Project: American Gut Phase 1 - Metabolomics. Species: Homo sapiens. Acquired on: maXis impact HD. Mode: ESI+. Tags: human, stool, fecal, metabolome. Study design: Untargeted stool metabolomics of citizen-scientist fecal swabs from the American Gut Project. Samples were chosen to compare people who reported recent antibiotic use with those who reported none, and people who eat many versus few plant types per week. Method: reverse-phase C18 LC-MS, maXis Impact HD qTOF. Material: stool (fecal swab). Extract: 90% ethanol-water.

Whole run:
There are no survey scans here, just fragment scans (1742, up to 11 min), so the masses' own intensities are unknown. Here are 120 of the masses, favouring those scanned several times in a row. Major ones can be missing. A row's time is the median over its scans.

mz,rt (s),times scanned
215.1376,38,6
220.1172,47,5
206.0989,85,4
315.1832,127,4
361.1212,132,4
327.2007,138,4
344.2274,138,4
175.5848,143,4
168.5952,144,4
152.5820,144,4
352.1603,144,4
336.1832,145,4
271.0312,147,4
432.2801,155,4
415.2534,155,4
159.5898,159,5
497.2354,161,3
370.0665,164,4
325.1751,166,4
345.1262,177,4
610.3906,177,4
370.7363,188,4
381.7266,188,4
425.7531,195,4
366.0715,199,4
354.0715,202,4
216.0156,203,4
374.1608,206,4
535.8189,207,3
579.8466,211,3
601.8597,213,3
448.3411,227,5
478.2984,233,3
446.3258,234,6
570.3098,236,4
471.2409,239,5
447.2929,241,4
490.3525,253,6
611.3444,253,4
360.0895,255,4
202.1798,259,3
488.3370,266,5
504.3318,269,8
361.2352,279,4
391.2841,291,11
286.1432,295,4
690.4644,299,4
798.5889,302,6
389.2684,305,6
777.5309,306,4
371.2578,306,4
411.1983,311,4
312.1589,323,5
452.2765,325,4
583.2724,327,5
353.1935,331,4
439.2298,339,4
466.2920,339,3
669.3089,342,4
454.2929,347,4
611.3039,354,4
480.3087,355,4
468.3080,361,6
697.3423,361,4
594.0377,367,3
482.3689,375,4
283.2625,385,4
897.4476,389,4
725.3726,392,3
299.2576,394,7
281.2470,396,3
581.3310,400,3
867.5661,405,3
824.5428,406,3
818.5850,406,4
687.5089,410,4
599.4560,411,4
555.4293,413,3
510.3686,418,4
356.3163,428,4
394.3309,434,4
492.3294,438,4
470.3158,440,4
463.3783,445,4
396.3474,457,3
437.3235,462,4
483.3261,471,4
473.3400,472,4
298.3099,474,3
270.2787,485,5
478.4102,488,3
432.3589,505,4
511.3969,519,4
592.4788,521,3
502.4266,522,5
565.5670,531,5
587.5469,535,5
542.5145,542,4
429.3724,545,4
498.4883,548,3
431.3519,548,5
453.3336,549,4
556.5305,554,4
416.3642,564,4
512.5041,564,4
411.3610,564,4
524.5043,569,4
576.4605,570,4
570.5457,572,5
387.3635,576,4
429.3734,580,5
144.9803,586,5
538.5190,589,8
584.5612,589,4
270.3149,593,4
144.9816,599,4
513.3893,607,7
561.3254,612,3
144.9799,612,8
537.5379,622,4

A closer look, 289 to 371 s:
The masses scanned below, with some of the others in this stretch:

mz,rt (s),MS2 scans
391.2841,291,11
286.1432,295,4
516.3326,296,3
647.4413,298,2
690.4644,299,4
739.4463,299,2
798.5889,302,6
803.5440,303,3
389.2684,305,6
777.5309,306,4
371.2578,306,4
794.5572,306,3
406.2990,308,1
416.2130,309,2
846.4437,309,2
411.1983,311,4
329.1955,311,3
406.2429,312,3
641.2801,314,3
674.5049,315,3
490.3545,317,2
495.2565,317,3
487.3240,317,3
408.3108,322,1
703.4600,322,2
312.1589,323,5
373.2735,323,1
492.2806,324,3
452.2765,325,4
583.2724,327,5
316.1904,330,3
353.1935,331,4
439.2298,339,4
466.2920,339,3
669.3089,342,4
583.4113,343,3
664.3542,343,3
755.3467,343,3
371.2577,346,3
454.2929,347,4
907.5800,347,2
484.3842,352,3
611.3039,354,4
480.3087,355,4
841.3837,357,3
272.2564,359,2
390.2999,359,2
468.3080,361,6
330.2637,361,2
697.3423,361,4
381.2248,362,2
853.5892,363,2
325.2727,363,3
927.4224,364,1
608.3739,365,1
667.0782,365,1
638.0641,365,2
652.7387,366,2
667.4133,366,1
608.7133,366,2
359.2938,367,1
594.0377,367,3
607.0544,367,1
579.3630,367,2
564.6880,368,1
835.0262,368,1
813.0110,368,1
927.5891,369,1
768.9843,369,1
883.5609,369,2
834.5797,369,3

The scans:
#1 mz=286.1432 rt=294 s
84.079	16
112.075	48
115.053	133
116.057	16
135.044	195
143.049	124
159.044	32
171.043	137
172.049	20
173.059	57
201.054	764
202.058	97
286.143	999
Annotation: C17H19NO3, seen as [M+H]+. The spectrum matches Piperine, O=C(C=CC=Cc1ccc2c(c1)OCO2)N1CCCCC1 (MSI level 2).
Peak assignments:
286.143 C17H20NO3+ (precursor)
201.054 C12H9O3+ from *C(=O)C=CC=Cc1ccc2c(c1)OCO2
173.059 C11H9O2+ from *C=CC=Cc1ccc2c(c1)OCO2
171.043 C11H7O2+
143.049 C10H7O+
135.044 C8H7O2+
115.053 C9H7+
112.075 C6H10NO+ from *C(=O)N1CCCCC1
84.079 C5H10N+ tetrahydropyridinium (piperidine type)

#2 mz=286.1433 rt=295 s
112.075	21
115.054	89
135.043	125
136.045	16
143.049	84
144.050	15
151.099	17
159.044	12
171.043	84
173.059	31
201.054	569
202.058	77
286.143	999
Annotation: C17H19NO3, seen as [M+H]+. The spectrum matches Piperine, O=C(C=CC=Cc1ccc2c(c1)OCO2)N1CCCCC1 (MSI level 2).
Peak assignments:
286.143 C17H20NO3+ (precursor)
201.054 C12H9O3+ from *C(=O)C=CC=Cc1ccc2c(c1)OCO2
173.059 C11H9O2+ from *C=CC=Cc1ccc2c(c1)OCO2
171.043 C11H7O2+
159.044 C10H7O2+
143.049 C10H7O+
135.043 C8H7O2+
115.054 C9H7+
112.075 C6H10NO+ from *C(=O)N1CCCCC1

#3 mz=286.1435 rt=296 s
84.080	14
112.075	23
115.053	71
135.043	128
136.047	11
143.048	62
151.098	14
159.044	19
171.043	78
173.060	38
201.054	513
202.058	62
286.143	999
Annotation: Level 2: Piperine | C17H19NO3 | [M+H]+ | N1(C(=O)C=CC=Cc2ccc3c(c2)OCO3)CCCCC1.
Peak assignments:
286.143 C17H20NO3+ (precursor)
201.054 C12H9O3+ from *C(=O)C=CC=Cc1ccc2c(c1)OCO2
171.043 C11H7O2+
159.044 C10H7O2+
143.048 C10H7O+
135.043 C8H7O2+
115.053 C9H7+
112.075 C6H10NO+ from *C(=O)N1CCCCC1
84.080 C5H10N+ tetrahydropyridinium (piperidine type)

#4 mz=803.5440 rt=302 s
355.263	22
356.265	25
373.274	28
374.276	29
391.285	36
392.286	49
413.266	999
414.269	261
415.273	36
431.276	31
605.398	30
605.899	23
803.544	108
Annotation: Ion formula C48H76NaO8+; adduct and structure open. Class: Steroids and steroid derivatives.
Peak assignments:
803.544 C48H76NaO8+ (precursor)
413.266 C26H37O4+

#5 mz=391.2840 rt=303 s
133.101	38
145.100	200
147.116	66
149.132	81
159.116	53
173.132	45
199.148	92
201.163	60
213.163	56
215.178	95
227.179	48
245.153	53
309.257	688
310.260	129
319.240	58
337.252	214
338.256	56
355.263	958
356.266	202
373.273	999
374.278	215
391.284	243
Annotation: Level 2: 12-Ketolithocholic acid | C24H38O4 | [M+H]+ | CC(CCC(=O)O)C1CCC2C3CCC4CC(O)CCC4(C)C3CC(=O)C12C.
Peak assignments:
391.284 C24H39O4+ (precursor)
373.273 C24H37O3+ loss of H2O
337.252 C24H33O+ loss of 3 H2O
319.240 C24H31+
309.257 C23H33+
215.178 C16H23+
213.163 C16H21+
201.163 C15H21+
149.132 C11H17+
145.100 C11H13+

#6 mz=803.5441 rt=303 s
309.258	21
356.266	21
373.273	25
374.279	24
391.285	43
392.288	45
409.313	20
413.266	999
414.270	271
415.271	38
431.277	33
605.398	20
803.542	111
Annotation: Ion formula C48H76NaO8+; adduct and structure open. Class: Steroids and steroid derivatives.
Peak assignments:
803.542 C48H76NaO8+ (precursor)
413.266 C26H37O4+

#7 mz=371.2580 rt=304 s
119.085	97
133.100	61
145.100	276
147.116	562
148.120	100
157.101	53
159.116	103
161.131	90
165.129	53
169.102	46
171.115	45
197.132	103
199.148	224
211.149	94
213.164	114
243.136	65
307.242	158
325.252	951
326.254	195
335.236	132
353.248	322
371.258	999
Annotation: Ion formula C24H35O3+; adduct and structure open.
Chance of each structure for C24H34O3 [M+H]+:
CC(CCC(=O)O)C1CCC2C3C=CC4C=CCCC4(C)C3CC(=O)C12C (in silico) (10%)
3-Oxo-5beta-chola-8(14),11-dien-24-oic Acid, CC(CCC(=O)O)C1CCC2=C3CCC4CC(=O)CCC4(C)C3C=CC21C (4%)
not listed (86%)
Peak assignments:
371.258 C24H35O3+ (precursor)
335.236 C24H31O+ loss of 2 H2O
325.252 C23H33O+ loss of CH2O2
243.136 C16H19O2+
199.148 C15H19+
197.132 C15H17+
171.115 C13H15+
161.131 C12H17+
159.116 C12H15+
157.101 C12H13+
147.116 C11H15+
145.100 C11H13+
133.100 C10H13+
119.085 C9H11+

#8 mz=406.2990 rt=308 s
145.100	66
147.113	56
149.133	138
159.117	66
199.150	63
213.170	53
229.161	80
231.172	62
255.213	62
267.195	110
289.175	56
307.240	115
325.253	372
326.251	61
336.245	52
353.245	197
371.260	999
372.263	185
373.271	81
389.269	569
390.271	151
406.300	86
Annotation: Neutral losses: H2O + NH3 to 371.260. Fragments with one fitting formula: 145.100 C11H13+. Tentative formulas, best first: C21H44NO4S+, score 0.38. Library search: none.

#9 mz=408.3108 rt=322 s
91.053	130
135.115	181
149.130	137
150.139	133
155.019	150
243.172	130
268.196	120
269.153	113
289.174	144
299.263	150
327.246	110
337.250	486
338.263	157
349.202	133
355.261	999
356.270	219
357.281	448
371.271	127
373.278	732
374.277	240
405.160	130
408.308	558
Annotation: Tentatively 3a,7k-chenodeoxy-cholic-acid, CC(CCC(=O)O)C1CCC2C3C(=O)CC4CC(O)CCC4(C)C3CCC12C (C24H38O4, [M+NH4]+).

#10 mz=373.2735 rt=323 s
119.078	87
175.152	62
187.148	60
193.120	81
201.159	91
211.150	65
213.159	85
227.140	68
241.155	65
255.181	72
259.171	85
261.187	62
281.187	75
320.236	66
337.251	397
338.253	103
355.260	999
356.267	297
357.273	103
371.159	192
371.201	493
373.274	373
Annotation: Appears at about the same time as scan 9, and together they fit one molecule, C24H38O4, as [M+NH4]+ there and [M+H-H2O]+ here. The ion is then C24H37O3+.
Peak assignments:
373.274 C24H37O3+ (precursor)
355.260 C24H35O2+ loss of H2O
337.251 C24H33O+ loss of 2 H2O
187.148 C14H19+

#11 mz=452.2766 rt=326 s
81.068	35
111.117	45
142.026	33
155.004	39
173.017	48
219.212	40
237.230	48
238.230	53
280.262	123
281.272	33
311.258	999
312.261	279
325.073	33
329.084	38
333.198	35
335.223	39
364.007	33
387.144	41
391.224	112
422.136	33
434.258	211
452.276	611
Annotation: [M+H]+ of LPE 16:1, C21H42NO7P (rule-based lipid annotation). The chain is known only by its carbons and double bonds.
Peak assignments:
452.276 C21H43NO7P+ (precursor)
391.224 C19H36O6P+ loss of C2H7NO
280.262 C18H34NO+
111.117 C8H15+

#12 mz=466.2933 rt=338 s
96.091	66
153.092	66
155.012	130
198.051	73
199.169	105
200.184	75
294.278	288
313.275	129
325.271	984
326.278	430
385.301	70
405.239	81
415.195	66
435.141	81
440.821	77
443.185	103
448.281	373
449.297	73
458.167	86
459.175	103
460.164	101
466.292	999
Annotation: Level 3: LPE 17:1 | C22H44NO7P | [M+H]+. The chain is known only by its carbons and double bonds.
Peak assignments:
466.292 C22H45NO7P+ (precursor)
448.281 C22H43NO6P+ loss of H2O
405.239 C20H38O6P+ loss of C2H7NO
325.271 C20H37O3+
294.278 C19H36NO+
199.169 C12H23O2+
198.051 C5H13NO5P+

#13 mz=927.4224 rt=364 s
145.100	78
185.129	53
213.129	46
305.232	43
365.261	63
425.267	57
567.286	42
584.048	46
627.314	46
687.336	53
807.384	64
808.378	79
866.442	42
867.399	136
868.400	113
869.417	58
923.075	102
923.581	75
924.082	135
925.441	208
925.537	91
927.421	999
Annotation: Neutral losses: C2H4O2 to 867.399. Fragments with one fitting formula: 145.100 C11H13+. Formula: undetermined. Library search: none.

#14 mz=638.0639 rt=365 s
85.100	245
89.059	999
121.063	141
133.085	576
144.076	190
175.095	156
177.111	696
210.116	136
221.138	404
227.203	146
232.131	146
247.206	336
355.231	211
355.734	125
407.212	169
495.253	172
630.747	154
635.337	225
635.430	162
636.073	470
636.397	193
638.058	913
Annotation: Fragments with one fitting formula: 144.076 C5H10N3O2+, 133.085 C6H13O3+, 89.059 C4H9O2+, 85.100 C6H13+. Formula: undetermined. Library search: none.

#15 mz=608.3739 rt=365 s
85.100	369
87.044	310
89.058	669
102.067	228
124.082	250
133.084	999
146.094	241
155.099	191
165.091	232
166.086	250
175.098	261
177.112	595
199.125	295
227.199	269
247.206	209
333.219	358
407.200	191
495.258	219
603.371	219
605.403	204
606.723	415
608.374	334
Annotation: Fragments with one fitting formula: 165.091 C10H13O2+, 87.044 C4H7O2+, 85.100 C6H13+. Formula: undetermined. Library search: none.

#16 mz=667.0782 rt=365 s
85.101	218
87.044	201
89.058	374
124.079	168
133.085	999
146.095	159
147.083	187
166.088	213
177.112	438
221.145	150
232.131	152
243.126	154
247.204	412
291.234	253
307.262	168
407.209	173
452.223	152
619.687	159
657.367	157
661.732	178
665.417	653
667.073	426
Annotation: Fragments with one fitting formula: 133.085 C6H13O3+, 85.101 C6H13+. Formula: undetermined. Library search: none.

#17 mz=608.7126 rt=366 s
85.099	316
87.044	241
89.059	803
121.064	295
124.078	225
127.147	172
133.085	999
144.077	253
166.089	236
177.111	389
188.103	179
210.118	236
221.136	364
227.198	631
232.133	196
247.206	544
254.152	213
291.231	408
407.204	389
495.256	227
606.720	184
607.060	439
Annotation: Fragments with one fitting formula: 133.085 C6H13O3+, 127.147 C9H19+, 121.064 C8H9O+, 89.059 C4H9O2+, 87.044 C4H7O2+. Formula: undetermined. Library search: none.

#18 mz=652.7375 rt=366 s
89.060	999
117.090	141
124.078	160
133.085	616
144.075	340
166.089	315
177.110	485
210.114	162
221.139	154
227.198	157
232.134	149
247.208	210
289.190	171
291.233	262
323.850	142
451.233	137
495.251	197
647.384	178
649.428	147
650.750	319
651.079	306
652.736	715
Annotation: Fragments with one fitting formula: 133.085 C6H13O3+, 89.060 C4H9O2+. Formula: undetermined. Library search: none.

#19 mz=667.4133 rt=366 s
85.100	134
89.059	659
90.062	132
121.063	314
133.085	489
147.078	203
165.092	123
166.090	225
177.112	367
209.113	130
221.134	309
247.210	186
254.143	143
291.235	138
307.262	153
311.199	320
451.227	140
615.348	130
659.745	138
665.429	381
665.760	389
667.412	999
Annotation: Fragments with one fitting formula: 133.085 C6H13O3+, 89.059 C4H9O2+, 85.100 C6H13+. Formula: undetermined. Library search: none.

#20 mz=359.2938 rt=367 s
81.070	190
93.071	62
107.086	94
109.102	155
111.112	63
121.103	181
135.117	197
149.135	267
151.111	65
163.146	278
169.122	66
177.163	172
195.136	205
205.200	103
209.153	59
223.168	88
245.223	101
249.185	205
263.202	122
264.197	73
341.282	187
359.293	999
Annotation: Ion formula C24H39O2+; adduct and structure open.

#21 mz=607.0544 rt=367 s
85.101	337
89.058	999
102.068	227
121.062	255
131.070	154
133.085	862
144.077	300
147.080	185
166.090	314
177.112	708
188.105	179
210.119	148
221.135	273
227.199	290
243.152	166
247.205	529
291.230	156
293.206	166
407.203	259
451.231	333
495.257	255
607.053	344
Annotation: Fragments with one fitting formula: 133.085 C6H13O3+, 131.070 C6H11O3+, 85.101 C6H13+. Formula: undetermined. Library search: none.

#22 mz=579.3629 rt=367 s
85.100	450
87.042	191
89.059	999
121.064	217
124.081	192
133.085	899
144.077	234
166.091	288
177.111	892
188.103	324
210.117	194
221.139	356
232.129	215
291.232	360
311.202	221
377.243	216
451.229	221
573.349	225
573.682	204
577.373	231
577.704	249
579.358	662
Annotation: Fragments with one fitting formula: 89.059 C4H9O2+, 85.100 C6H13+. Formula: undetermined. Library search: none.

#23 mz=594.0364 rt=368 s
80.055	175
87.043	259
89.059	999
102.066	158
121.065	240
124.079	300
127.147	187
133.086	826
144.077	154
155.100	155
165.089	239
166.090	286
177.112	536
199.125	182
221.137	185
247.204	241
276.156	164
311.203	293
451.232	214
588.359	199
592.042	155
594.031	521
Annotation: Fragments with one fitting formula: 127.147 C9H19+, 89.059 C4H9O2+. Formula: undetermined. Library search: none.

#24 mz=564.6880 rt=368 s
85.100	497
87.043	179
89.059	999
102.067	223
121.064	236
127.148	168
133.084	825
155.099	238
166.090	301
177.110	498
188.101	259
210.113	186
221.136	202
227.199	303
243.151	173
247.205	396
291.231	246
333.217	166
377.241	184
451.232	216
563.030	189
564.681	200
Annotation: Fragments with one fitting formula: 121.064 C8H9O+, 89.059 C4H9O2+, 87.043 C4H7O2+, 85.100 C6H13+. Formula: undetermined. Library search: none.

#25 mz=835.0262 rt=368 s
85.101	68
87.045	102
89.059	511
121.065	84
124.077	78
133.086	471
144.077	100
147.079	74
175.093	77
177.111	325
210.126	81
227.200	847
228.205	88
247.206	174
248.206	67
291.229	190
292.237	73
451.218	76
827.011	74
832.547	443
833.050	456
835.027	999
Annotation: Fragments with one fitting formula: 89.059 C4H9O2+, 85.101 C6H13+. Formula: undetermined. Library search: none.

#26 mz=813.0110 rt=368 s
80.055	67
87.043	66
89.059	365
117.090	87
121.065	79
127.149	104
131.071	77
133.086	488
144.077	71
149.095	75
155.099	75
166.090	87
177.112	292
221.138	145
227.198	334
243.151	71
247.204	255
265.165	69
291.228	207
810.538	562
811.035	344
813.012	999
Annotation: Fragments with one fitting formula: 149.095 C10H13O+, 133.086 C6H13O3+, 121.065 C8H9O+, 89.059 C4H9O2+, 87.043 C4H7O2+. Formula: undetermined. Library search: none.

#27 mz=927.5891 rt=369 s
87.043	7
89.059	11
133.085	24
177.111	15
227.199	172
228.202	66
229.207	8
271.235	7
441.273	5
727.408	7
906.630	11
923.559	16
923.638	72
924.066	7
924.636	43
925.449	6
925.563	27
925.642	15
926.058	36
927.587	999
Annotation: Fragments with one fitting formula: 133.085 C6H13O3+, 89.059 C4H9O2+. Formula: undetermined. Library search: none.

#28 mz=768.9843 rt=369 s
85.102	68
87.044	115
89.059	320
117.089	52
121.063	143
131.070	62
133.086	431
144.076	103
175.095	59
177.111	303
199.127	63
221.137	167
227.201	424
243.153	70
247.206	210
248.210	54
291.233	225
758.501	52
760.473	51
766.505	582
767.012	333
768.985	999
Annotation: Fragments with one fitting formula: 144.076 C5H10N3O2+, 133.086 C6H13O3+, 131.070 C6H11O3+, 89.059 C4H9O2+, 87.044 C4H7O2+. Formula: undetermined. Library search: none.

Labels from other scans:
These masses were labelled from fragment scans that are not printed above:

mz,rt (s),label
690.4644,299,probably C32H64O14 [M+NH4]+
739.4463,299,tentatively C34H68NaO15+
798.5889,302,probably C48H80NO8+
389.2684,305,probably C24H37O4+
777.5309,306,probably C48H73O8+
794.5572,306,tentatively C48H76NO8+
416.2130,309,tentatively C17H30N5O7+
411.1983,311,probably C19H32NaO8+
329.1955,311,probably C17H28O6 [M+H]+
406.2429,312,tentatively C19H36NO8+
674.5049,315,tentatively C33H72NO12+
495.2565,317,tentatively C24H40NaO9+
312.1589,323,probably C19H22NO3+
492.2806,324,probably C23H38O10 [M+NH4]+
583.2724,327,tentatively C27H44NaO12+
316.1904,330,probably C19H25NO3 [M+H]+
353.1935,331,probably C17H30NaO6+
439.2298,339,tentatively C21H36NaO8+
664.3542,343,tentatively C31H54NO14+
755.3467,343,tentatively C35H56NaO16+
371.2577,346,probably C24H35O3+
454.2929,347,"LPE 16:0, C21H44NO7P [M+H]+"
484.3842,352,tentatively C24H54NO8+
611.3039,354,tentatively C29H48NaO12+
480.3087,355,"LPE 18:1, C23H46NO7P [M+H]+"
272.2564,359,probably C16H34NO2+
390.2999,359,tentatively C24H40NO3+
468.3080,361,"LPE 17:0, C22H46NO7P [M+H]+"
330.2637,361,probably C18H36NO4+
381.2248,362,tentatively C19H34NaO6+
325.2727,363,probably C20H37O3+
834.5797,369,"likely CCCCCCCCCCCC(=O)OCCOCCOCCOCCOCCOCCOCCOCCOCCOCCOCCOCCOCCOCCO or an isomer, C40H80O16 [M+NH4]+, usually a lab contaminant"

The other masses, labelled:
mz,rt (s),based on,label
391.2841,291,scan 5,"putatively 12-Ketolithocholic acid, C24H38O4 [M+H]+"
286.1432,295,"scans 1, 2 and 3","putatively Piperine, C17H19NO3 [M+H]+"
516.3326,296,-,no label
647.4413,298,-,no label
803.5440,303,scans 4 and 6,C48H76NaO8+
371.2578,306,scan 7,C24H35O3+
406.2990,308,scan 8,no label
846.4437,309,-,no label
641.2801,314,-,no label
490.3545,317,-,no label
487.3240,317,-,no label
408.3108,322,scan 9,"tentatively 3a,7k-chenodeoxy-cholic-acid, C24H38O4 [M+NH4]+"
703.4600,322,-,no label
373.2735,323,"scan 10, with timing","probably [M+H-H2O]+ of the molecule that gives 408.3108 (tentatively 3a,7k-chenodeoxy-cholic-acid)"
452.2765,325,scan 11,"LPE 16:1, C21H42NO7P [M+H]+"
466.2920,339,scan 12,"LPE 17:1, C22H44NO7P [M+H]+"
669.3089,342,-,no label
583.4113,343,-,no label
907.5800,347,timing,probably [2M+H]+ of the molecule that gives 454.2929 (LPE 16:0)
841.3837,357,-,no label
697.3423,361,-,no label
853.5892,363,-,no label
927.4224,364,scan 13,no label
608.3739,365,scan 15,no label
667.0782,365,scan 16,no label
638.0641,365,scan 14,no label
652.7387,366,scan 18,no label
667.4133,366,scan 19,no label
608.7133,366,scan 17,no label
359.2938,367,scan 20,probably C24H39O2+
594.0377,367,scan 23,no label
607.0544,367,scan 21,no label
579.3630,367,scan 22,no label
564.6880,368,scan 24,no label
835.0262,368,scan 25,no label
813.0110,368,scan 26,no label
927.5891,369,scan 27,no label
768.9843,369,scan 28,no label
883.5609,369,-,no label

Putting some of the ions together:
- At 322 s, 2 masses probably come from one molecule, tentatively 3a,7k-chenodeoxy-cholic-acid (C24H38O4): 408.3108 [M+NH4]+ and 373.2735 [M+H-H2O]+.
- At 347 s, 2 masses probably come from one molecule, LPE 16:0 (C21H44NO7P): 454.2929 [M+H]+ and 907.5800 [2M+H]+.